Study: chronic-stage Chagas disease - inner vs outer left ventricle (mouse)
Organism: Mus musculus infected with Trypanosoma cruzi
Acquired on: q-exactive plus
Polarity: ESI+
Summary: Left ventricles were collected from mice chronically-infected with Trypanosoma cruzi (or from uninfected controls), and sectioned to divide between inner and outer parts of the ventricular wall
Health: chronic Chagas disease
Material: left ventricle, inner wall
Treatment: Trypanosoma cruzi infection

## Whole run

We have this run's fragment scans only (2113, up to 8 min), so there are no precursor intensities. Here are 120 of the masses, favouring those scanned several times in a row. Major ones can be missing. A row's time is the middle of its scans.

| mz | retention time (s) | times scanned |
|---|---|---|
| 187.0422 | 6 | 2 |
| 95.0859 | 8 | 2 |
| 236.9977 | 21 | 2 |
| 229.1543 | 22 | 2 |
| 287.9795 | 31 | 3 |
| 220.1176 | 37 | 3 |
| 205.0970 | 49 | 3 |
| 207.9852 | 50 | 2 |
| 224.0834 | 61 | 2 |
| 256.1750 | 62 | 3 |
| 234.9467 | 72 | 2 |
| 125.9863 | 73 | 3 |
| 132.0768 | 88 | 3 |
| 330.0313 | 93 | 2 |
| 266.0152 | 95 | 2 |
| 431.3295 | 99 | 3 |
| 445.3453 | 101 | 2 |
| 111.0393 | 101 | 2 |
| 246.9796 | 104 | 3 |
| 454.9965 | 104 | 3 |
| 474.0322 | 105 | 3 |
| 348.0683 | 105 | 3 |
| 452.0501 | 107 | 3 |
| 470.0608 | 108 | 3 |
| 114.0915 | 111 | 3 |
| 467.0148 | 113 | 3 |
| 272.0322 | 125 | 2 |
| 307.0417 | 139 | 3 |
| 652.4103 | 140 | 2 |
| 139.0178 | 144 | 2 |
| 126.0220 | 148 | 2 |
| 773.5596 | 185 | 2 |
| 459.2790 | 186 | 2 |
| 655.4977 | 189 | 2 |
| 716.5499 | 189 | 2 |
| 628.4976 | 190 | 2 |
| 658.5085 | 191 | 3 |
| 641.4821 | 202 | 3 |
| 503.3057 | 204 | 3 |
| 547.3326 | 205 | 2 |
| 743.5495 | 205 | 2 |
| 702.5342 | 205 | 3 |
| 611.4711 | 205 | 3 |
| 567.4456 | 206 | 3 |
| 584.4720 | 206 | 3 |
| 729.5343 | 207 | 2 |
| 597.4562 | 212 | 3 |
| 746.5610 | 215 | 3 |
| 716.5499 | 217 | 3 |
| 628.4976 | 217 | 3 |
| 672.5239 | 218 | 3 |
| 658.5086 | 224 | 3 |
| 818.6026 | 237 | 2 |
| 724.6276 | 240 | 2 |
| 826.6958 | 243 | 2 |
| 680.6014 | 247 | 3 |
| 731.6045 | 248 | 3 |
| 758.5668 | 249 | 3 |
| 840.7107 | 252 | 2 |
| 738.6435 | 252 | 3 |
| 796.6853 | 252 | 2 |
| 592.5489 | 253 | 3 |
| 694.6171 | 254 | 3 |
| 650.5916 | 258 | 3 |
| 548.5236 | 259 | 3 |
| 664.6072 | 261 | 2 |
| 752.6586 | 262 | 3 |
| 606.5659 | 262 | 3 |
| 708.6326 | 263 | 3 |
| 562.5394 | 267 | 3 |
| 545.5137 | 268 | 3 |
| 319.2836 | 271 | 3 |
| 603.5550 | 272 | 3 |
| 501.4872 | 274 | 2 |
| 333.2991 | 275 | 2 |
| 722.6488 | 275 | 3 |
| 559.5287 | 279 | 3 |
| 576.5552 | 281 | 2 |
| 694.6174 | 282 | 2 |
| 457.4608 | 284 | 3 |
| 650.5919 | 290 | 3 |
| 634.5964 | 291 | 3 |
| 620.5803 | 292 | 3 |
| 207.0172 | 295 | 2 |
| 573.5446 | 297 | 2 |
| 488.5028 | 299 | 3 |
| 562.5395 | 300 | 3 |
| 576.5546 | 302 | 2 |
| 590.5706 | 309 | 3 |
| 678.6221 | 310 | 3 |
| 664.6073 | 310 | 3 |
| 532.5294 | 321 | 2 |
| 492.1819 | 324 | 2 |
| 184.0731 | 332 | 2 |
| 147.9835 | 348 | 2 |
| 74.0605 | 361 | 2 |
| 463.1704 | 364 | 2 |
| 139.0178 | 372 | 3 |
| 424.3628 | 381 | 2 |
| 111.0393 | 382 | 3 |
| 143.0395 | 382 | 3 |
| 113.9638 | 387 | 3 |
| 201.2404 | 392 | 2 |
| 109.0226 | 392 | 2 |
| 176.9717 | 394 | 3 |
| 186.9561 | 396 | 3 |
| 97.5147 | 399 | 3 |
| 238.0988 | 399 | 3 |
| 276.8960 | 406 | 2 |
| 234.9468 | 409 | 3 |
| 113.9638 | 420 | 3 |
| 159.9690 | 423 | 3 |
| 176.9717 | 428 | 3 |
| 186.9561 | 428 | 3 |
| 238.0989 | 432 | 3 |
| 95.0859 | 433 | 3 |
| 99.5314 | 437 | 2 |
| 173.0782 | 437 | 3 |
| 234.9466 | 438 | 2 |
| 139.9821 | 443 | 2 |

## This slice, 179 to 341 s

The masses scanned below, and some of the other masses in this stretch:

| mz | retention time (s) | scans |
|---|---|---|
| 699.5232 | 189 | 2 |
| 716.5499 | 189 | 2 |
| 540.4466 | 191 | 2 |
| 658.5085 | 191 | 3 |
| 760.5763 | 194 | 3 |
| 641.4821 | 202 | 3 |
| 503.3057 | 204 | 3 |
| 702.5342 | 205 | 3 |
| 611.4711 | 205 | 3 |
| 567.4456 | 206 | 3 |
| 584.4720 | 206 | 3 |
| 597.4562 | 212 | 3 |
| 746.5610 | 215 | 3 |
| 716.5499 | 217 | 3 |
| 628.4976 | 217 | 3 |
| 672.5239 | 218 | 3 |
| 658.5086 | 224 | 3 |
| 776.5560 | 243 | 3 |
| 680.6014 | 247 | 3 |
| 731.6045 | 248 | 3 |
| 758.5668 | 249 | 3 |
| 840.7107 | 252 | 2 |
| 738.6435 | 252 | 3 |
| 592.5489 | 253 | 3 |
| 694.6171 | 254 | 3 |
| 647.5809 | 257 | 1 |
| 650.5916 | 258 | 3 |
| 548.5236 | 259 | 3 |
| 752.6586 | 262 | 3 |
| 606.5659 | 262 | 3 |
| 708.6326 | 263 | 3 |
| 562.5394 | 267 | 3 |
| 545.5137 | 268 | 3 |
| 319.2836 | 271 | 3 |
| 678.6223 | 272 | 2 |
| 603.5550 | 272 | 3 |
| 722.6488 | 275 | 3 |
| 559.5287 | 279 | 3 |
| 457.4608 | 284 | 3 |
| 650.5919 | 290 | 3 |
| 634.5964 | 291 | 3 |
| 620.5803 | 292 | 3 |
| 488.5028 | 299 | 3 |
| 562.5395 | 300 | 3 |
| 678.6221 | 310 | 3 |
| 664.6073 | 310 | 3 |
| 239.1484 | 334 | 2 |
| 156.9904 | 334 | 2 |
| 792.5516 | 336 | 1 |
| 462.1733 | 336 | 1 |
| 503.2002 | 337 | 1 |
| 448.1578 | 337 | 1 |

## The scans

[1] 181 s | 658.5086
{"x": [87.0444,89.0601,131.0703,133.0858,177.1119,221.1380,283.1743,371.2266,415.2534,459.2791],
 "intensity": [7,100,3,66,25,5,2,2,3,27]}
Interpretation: C33H72NO11+; most likely C33H68O11 as [M+NH4]+. No structure assigned. Confidence 0.78. Likely class: Organooxygen compounds.
Annotated peaks: 87.0444 C4H7O2+; 89.0601 C4H9O2+; 221.1380 C10H21O5+; 459.2791 C20H43O11+
Possible structures for C33H68O11 [M+NH4]+ (probability): C13-Alcohol-10-ethoxylate, CCCCCCCCCCCCCOCCOCCOCCOCCOCCOCCOCCOCCOCCOCCO, p=0.23; CCCCCCCCCCCC(C)OCCOCCOCCOCCOCCOCCOCCOCCOCCOCCO, p=0.20; CC(C)CCCCCCCCCCOCCOCCOCCOCCOCCOCCOCCOCCOCCOCCO, p=0.05; something else, p=0.52

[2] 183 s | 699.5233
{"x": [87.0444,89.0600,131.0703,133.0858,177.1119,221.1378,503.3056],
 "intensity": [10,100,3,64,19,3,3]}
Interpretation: Tentatively CCCCCCCCCCCCCCOCCOCCOCCOCCOCCOCCOCCOCCOCCOCCOCCO or a related isomer (C36H74O12, [M+H]+). Confidence 0.60. Likely class: Organooxygen compounds.
Annotated peaks: 87.0444 C4H7O2+; 89.0600 C4H9O2+

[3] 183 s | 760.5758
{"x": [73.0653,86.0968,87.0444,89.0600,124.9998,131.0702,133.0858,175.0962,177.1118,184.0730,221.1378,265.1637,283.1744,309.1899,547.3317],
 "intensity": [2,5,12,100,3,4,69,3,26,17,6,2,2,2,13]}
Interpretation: Tentatively CCCCCCCCCCCCCCOCCOCCOCCOCCOCCOCCOCCOCCOCCOCCOCCOCCO or a related isomer (C38H78O13, [M+NH4]+). Confidence 0.52.
Annotated peaks: 87.0444 C4H7O2+; 89.0600 C4H9O2+; 221.1378 C10H21O5+; 547.3317 C24H51O13+

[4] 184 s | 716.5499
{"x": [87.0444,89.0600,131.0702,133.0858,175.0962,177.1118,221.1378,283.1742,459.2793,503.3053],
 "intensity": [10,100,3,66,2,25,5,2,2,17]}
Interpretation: Appears at about the same time as scan 2, and the two masses fit one molecule, C36H74O12, as [M+H]+ there and [M+NH4]+ here. The ion is then C36H78NO12+.
Annotated peaks: 87.0444 C4H7O2+; 89.0600 C4H9O2+; 221.1378 C10H21O5+; 503.3053 C22H47O12+
Possible structures for C36H74O12 [M+NH4]+ (probability): CCCCCCCCCCCCCCOCCOCCOCCOCCOCCOCCOCCOCCOCCOCCOCCO, p=0.46; something else, p=0.54

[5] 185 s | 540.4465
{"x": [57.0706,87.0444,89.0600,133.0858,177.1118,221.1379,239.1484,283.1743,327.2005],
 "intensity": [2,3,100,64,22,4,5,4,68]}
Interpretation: Tentatively CCCCCCCCCCCCCCOCCOCCOCCOCCOCCOCCOCCO or a related isomer (C28H58O8, [M+NH4]+). Confidence 0.61. Likely class: Organooxygen compounds.
Annotated peaks: 239.1484 C10H23O6+; 327.2005 C14H31O8+

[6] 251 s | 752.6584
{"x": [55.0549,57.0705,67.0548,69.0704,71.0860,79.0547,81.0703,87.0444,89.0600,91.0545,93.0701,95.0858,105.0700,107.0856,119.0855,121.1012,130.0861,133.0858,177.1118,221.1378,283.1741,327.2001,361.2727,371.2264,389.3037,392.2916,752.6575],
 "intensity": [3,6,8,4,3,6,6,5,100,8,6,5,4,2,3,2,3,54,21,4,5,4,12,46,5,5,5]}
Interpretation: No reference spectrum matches. No confident formula. Small ions: 95.0858 C7H11+, 93.0701 C7H9+, 91.0545 C7H7+, 89.0600 C4H9O2+, 87.0444 C4H7O2+, 81.0703 C6H9+, 79.0547 C6H7+, 67.0548 C5H7+, 57.0705 C4H9+. Commonly read as 89.0600 (polyethylene glycol unit), though other structures fit.

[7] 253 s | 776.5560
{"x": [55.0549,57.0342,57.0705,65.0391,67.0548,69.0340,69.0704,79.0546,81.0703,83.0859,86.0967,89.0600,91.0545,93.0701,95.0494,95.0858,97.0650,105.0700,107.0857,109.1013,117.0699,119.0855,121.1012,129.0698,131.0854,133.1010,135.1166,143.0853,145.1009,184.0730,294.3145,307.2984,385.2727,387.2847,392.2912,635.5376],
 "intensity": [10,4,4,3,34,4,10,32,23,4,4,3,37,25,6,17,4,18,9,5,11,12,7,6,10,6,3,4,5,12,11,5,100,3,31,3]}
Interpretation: Tentative composition C45H79NO7P+. Confidence 0.85.
Annotated peaks: 55.0549 C4H7+; 57.0342 C3H5O+; 67.0548 C5H7+; 69.0340 C4H5O+; 69.0704 C5H9+; 79.0546 C6H7+; 81.0703 C6H9+; 83.0859 C6H11+; 91.0545 C7H7+; 93.0701 C7H9+; 95.0494 C6H7O+; 95.0858 C7H11+; 97.0650 C6H9O+; 105.0700 C8H9+; 107.0857 C8H11+; 109.1013 C8H13+; 117.0699 C9H9+; 119.0855 C9H11+; 121.1012 C9H13+; 129.0698 C10H9+; 131.0854 C10H11+; 145.1009 C11H13+; 184.0730 C5H15NO4P+; 392.2912 C24H40O4+•

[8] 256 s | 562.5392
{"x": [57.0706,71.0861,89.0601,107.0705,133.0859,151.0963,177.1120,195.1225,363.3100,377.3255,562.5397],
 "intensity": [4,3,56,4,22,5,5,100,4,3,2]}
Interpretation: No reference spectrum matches. No confident formula. Small ions: 89.0601 C4H9O2+. Commonly read as 89.0601 (polyethylene glycol unit), though other structures fit.

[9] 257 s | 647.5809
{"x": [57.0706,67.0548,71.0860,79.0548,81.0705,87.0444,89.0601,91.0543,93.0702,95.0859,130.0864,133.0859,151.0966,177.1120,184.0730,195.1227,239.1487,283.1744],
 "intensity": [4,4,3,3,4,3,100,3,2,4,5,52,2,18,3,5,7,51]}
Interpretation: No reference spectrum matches. No confident formula. Small ions: 89.0601 C4H9O2+. Commonly read as 89.0601 (polyethylene glycol unit), though other structures fit.

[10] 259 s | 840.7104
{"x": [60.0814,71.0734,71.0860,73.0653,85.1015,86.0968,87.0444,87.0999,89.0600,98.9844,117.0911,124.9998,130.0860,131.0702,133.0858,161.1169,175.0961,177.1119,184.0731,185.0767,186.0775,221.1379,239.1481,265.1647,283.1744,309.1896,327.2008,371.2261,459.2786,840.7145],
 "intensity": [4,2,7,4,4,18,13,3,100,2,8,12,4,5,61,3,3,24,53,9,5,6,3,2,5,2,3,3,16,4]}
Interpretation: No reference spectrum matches. No confident formula. Small ions: 117.0911 C6H13O2+, 89.0600 C4H9O2+, 87.0444 C4H7O2+, 86.0968 C5H12N+, 71.0860 C5H11+. Commonly read as 89.0600 (polyethylene glycol unit), though other structures fit.

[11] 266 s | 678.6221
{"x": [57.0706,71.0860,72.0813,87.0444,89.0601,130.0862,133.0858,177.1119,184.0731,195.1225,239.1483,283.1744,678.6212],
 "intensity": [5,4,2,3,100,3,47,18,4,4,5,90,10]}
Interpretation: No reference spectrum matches. No confident formula. Small ions: 89.0601 C4H9O2+. Commonly read as 89.0601 (polyethylene glycol unit), though other structures fit.

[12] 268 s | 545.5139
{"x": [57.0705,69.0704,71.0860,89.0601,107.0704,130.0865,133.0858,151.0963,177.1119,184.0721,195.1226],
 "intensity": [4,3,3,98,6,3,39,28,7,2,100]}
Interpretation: Tentatively 2-[2-[2-(2-pentacosoxyethoxy)ethoxy]ethoxy]ethanol, CCCCCCCCCCCCCCCCCCCCCCCCCOCCOCCOCCOCCO or a related isomer (C33H68O5, [M+H]+). Confidence 0.53.
Annotated peaks: 107.0704 C4H11O3+; 151.0963 C6H15O4+; 195.1226 C8H19O5+

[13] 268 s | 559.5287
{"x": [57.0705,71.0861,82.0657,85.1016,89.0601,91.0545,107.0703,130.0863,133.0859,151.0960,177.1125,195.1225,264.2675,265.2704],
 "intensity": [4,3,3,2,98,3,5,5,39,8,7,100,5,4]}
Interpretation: Tentative composition C34H71O5+. Confidence 0.68.
Annotated peaks: 57.0705 C4H9+; 107.0703 C4H11O3+; 151.0960 C6H15O4+; 195.1225 C8H19O5+
Possible structures for C34H70O5 [M+H]+ (probability): CCCCCCCCCCCCCCCCCCCCCCCCCCOCCOCCOCCOCCO (in silico), p=0.17; something else, p=0.83

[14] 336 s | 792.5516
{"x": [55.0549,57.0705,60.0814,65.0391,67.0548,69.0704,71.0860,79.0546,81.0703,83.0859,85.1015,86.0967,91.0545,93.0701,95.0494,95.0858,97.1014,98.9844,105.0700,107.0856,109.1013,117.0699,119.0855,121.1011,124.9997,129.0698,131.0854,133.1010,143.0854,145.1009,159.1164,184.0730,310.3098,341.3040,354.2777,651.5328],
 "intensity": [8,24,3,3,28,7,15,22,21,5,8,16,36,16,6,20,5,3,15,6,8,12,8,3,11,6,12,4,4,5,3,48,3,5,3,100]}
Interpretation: Tentative composition C45H79NO8P+. Confidence 0.85. Likely class: Glycerophospholipids.
Annotated peaks: 55.0549 C4H7+; 57.0705 C4H9+; 67.0548 C5H7+; 69.0704 C5H9+; 71.0860 C5H11+; 79.0546 C6H7+; 81.0703 C6H9+; 83.0859 C6H11+; 85.1015 C6H13+; 86.0967 C5H12N+; 91.0545 C7H7+; 93.0701 C7H9+; 95.0494 C6H7O+; 95.0858 C7H11+; 97.1014 C7H13+; 105.0700 C8H9+; 107.0856 C8H11+; 109.1013 C8H13+; 117.0699 C9H9+; 119.0855 C9H11+; 124.9997 C2H6O4P+; 129.0698 C10H9+; 131.0854 C10H11+; 145.1009 C11H13+; 184.0730 C5H15NO4P+

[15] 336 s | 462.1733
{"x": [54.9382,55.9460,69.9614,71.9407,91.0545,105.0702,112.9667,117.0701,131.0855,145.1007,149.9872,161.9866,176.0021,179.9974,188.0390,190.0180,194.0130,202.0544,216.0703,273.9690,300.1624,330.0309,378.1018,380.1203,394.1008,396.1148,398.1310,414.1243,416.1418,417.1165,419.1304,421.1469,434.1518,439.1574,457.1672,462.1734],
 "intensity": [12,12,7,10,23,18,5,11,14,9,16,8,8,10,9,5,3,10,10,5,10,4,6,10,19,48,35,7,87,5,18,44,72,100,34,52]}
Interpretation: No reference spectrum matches. No confident formula. Small ions: 145.1007 C11H13+, 131.0855 C10H11+, 117.0701 C9H9+, 105.0702 C8H9+, 91.0545 C7H7+. Commonly read as 91.0545 (benzyl or tropylium), though other structures fit.

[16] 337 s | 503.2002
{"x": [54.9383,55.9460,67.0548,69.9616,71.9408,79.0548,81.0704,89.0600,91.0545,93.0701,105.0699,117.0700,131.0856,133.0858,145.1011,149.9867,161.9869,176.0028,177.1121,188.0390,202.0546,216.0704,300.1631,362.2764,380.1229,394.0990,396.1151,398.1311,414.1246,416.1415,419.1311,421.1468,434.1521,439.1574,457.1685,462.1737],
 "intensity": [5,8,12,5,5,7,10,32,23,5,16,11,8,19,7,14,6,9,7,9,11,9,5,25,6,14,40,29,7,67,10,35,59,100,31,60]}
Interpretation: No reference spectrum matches. No confident formula. Small ions: 145.1011 C11H13+, 131.0856 C10H11+, 117.0700 C9H9+, 105.0699 C8H9+, 91.0545 C7H7+, 89.0600 C4H9O2+, 81.0704 C6H9+, 79.0548 C6H7+, 67.0548 C5H7+. Commonly read as 91.0545 (benzyl or tropylium), 89.0600 (polyethylene glycol unit), though other structures fit.

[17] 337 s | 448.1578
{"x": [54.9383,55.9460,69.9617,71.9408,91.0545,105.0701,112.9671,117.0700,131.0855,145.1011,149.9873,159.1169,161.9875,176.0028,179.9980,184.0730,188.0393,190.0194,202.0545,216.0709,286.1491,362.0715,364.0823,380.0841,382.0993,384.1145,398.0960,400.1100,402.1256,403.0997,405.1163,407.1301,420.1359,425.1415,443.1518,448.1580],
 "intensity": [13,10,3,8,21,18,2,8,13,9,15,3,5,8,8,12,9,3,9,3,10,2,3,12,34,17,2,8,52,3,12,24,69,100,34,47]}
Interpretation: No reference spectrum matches. No confident formula. Small ions: 145.1011 C11H13+, 131.0855 C10H11+, 117.0700 C9H9+, 105.0701 C8H9+, 91.0545 C7H7+. Commonly read as 91.0545 (benzyl or tropylium), though other structures fit.

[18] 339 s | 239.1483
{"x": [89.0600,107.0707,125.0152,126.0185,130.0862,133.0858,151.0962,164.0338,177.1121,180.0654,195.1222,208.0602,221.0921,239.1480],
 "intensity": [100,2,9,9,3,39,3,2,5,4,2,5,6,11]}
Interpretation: [M+H]+ of C10H22O6; probably pentaethylene glycol, OCCOCCOCCOCCOCCO or a near isomer. Confidence 0.82.
Annotated peaks: 89.0600 C4H9O2+; 239.1480 C10H23O6+ (precursor)
Possible structures for C10H22O6 [M+H]+ (probability): pentaethylene glycol, OCCOCCOCCOCCOCCO, p=0.48; something else, p=0.52

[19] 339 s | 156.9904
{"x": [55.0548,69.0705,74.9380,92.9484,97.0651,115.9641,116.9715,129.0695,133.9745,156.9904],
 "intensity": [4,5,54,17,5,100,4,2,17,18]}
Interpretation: Likely inorganic or metal-containing ion. Confidence 0.80.

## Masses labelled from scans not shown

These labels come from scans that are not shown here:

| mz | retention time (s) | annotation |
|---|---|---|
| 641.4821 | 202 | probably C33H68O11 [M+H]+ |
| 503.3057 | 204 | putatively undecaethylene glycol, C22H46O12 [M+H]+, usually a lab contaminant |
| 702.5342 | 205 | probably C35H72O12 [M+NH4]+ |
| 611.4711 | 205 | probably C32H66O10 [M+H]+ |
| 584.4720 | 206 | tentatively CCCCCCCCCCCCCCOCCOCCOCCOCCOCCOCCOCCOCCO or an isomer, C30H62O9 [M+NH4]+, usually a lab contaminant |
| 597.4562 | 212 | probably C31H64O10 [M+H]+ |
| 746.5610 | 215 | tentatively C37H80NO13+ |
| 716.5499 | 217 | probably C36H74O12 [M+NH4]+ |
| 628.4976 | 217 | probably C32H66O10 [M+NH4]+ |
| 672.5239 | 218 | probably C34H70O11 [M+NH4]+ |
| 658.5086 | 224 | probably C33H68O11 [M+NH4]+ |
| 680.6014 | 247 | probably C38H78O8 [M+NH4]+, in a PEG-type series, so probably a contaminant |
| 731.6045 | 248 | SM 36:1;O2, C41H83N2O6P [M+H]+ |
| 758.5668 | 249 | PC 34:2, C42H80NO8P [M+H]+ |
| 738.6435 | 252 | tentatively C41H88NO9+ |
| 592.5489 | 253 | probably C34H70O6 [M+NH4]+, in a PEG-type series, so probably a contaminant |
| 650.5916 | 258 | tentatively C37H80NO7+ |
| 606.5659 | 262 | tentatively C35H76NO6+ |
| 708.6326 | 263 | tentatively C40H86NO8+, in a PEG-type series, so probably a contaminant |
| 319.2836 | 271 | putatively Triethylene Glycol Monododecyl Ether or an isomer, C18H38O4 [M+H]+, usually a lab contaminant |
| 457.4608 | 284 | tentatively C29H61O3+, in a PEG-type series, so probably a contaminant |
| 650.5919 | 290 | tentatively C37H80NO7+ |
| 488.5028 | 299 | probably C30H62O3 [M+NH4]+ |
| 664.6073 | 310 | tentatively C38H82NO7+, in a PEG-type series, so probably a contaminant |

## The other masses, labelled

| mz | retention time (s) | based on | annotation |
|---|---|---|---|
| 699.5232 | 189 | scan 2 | tentatively CCCCCCCCCCCCCCOCCOCCOCCOCCOCCOCCOCCOCCOCCOCCOCCO or an isomer, C36H74O12 [M+H]+, usually a lab contaminant |
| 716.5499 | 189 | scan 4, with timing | probably [M+NH4]+ of the molecule that gives 699.5232 (C36H74O12), usually a lab contaminant |
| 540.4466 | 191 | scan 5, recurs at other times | tentatively CCCCCCCCCCCCCCOCCOCCOCCOCCOCCOCCOCCO or an isomer, C28H58O8 [M+NH4]+, usually a lab contaminant (perhaps background, or a peak's tail) |
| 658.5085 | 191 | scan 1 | probably C33H68O11 [M+NH4]+ |
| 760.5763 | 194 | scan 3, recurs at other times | tentatively CCCCCCCCCCCCCCOCCOCCOCCOCCOCCOCCOCCOCCOCCOCCOCCOCCO or an isomer, C38H78O13 [M+NH4]+, usually a lab contaminant (perhaps background, or a peak's tail) |
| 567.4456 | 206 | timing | probably [M+H]+ of the molecule that gives 584.4720 (tentatively CCCCCCCCCCCCCCOCCOCCOCCOCCOCCOCCOCCOCCO or an isomer), usually a lab contaminant |
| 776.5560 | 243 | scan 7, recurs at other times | tentatively C45H79NO7P+ (perhaps background, or a peak's tail) |
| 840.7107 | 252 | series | probably an ethoxylated polymer, one of a series 44.026 Da apart in neutral mass |
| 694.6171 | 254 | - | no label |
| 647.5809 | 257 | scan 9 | no label |
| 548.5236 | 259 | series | probably an ethoxylated polymer, one of a series 44.026 Da apart in neutral mass |
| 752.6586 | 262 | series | probably an ethoxylated polymer, one of a series 44.026 Da apart in neutral mass |
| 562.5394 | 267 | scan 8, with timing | probably [M+NH4]+ of the molecule that gives 545.5137 (C33H68O5), usually a lab contaminant |
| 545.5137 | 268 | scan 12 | tentatively 2-[2-[2-(2-pentacosoxyethoxy)ethoxy]ethoxy]ethanol or an isomer, C33H68O5 [M+H]+, usually a lab contaminant |
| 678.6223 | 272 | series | probably an ethoxylated polymer, one of a series 44.026 Da apart in neutral mass |
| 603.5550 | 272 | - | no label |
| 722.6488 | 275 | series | probably an ethoxylated polymer, one of a series 44.026 Da apart in neutral mass |
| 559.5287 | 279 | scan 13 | tentatively C34H71O5+ |
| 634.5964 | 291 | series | probably an ethoxylated polymer, one of a series 44.026 Da apart in neutral mass |
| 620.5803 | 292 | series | probably an ethoxylated polymer, one of a series 44.026 Da apart in neutral mass |
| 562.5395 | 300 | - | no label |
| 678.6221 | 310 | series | probably an ethoxylated polymer, one of a series 44.026 Da apart in neutral mass |
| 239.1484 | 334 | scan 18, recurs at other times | likely pentaethylene glycol or an isomer, C10H22O6 [M+H]+, usually a lab contaminant (perhaps background, or a peak's tail) |
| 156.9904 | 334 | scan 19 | probably an inorganic or metal-containing ion |
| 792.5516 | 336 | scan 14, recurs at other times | tentatively C45H79NO8P+ (perhaps background, or a peak's tail) |
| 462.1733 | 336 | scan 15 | no label |
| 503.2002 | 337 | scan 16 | no label |
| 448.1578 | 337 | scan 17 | no label |

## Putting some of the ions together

- At 189 s, 2 masses probably come from one molecule, tentatively CCCCCCCCCCCCCCOCCOCCOCCOCCOCCOCCOCCOCCOCCOCCOCCO or an isomer (C36H74O12), usually a lab contaminant: 699.5232 [M+H]+ and 716.5499 [M+NH4]+.
- At 206 s, 2 masses probably come from one molecule, tentatively CCCCCCCCCCCCCCOCCOCCOCCOCCOCCOCCOCCOCCO or an isomer (C30H62O9), usually a lab contaminant: 584.4720 [M+NH4]+ and 567.4456 [M+H]+.
- At 268 s, 2 masses probably come from one molecule, tentatively 2-[2-[2-(2-pentacosoxyethoxy)ethoxy]ethoxy]ethanol or an isomer (C33H68O5), usually a lab contaminant: 545.5137 [M+H]+ and 562.5394 [M+NH4]+.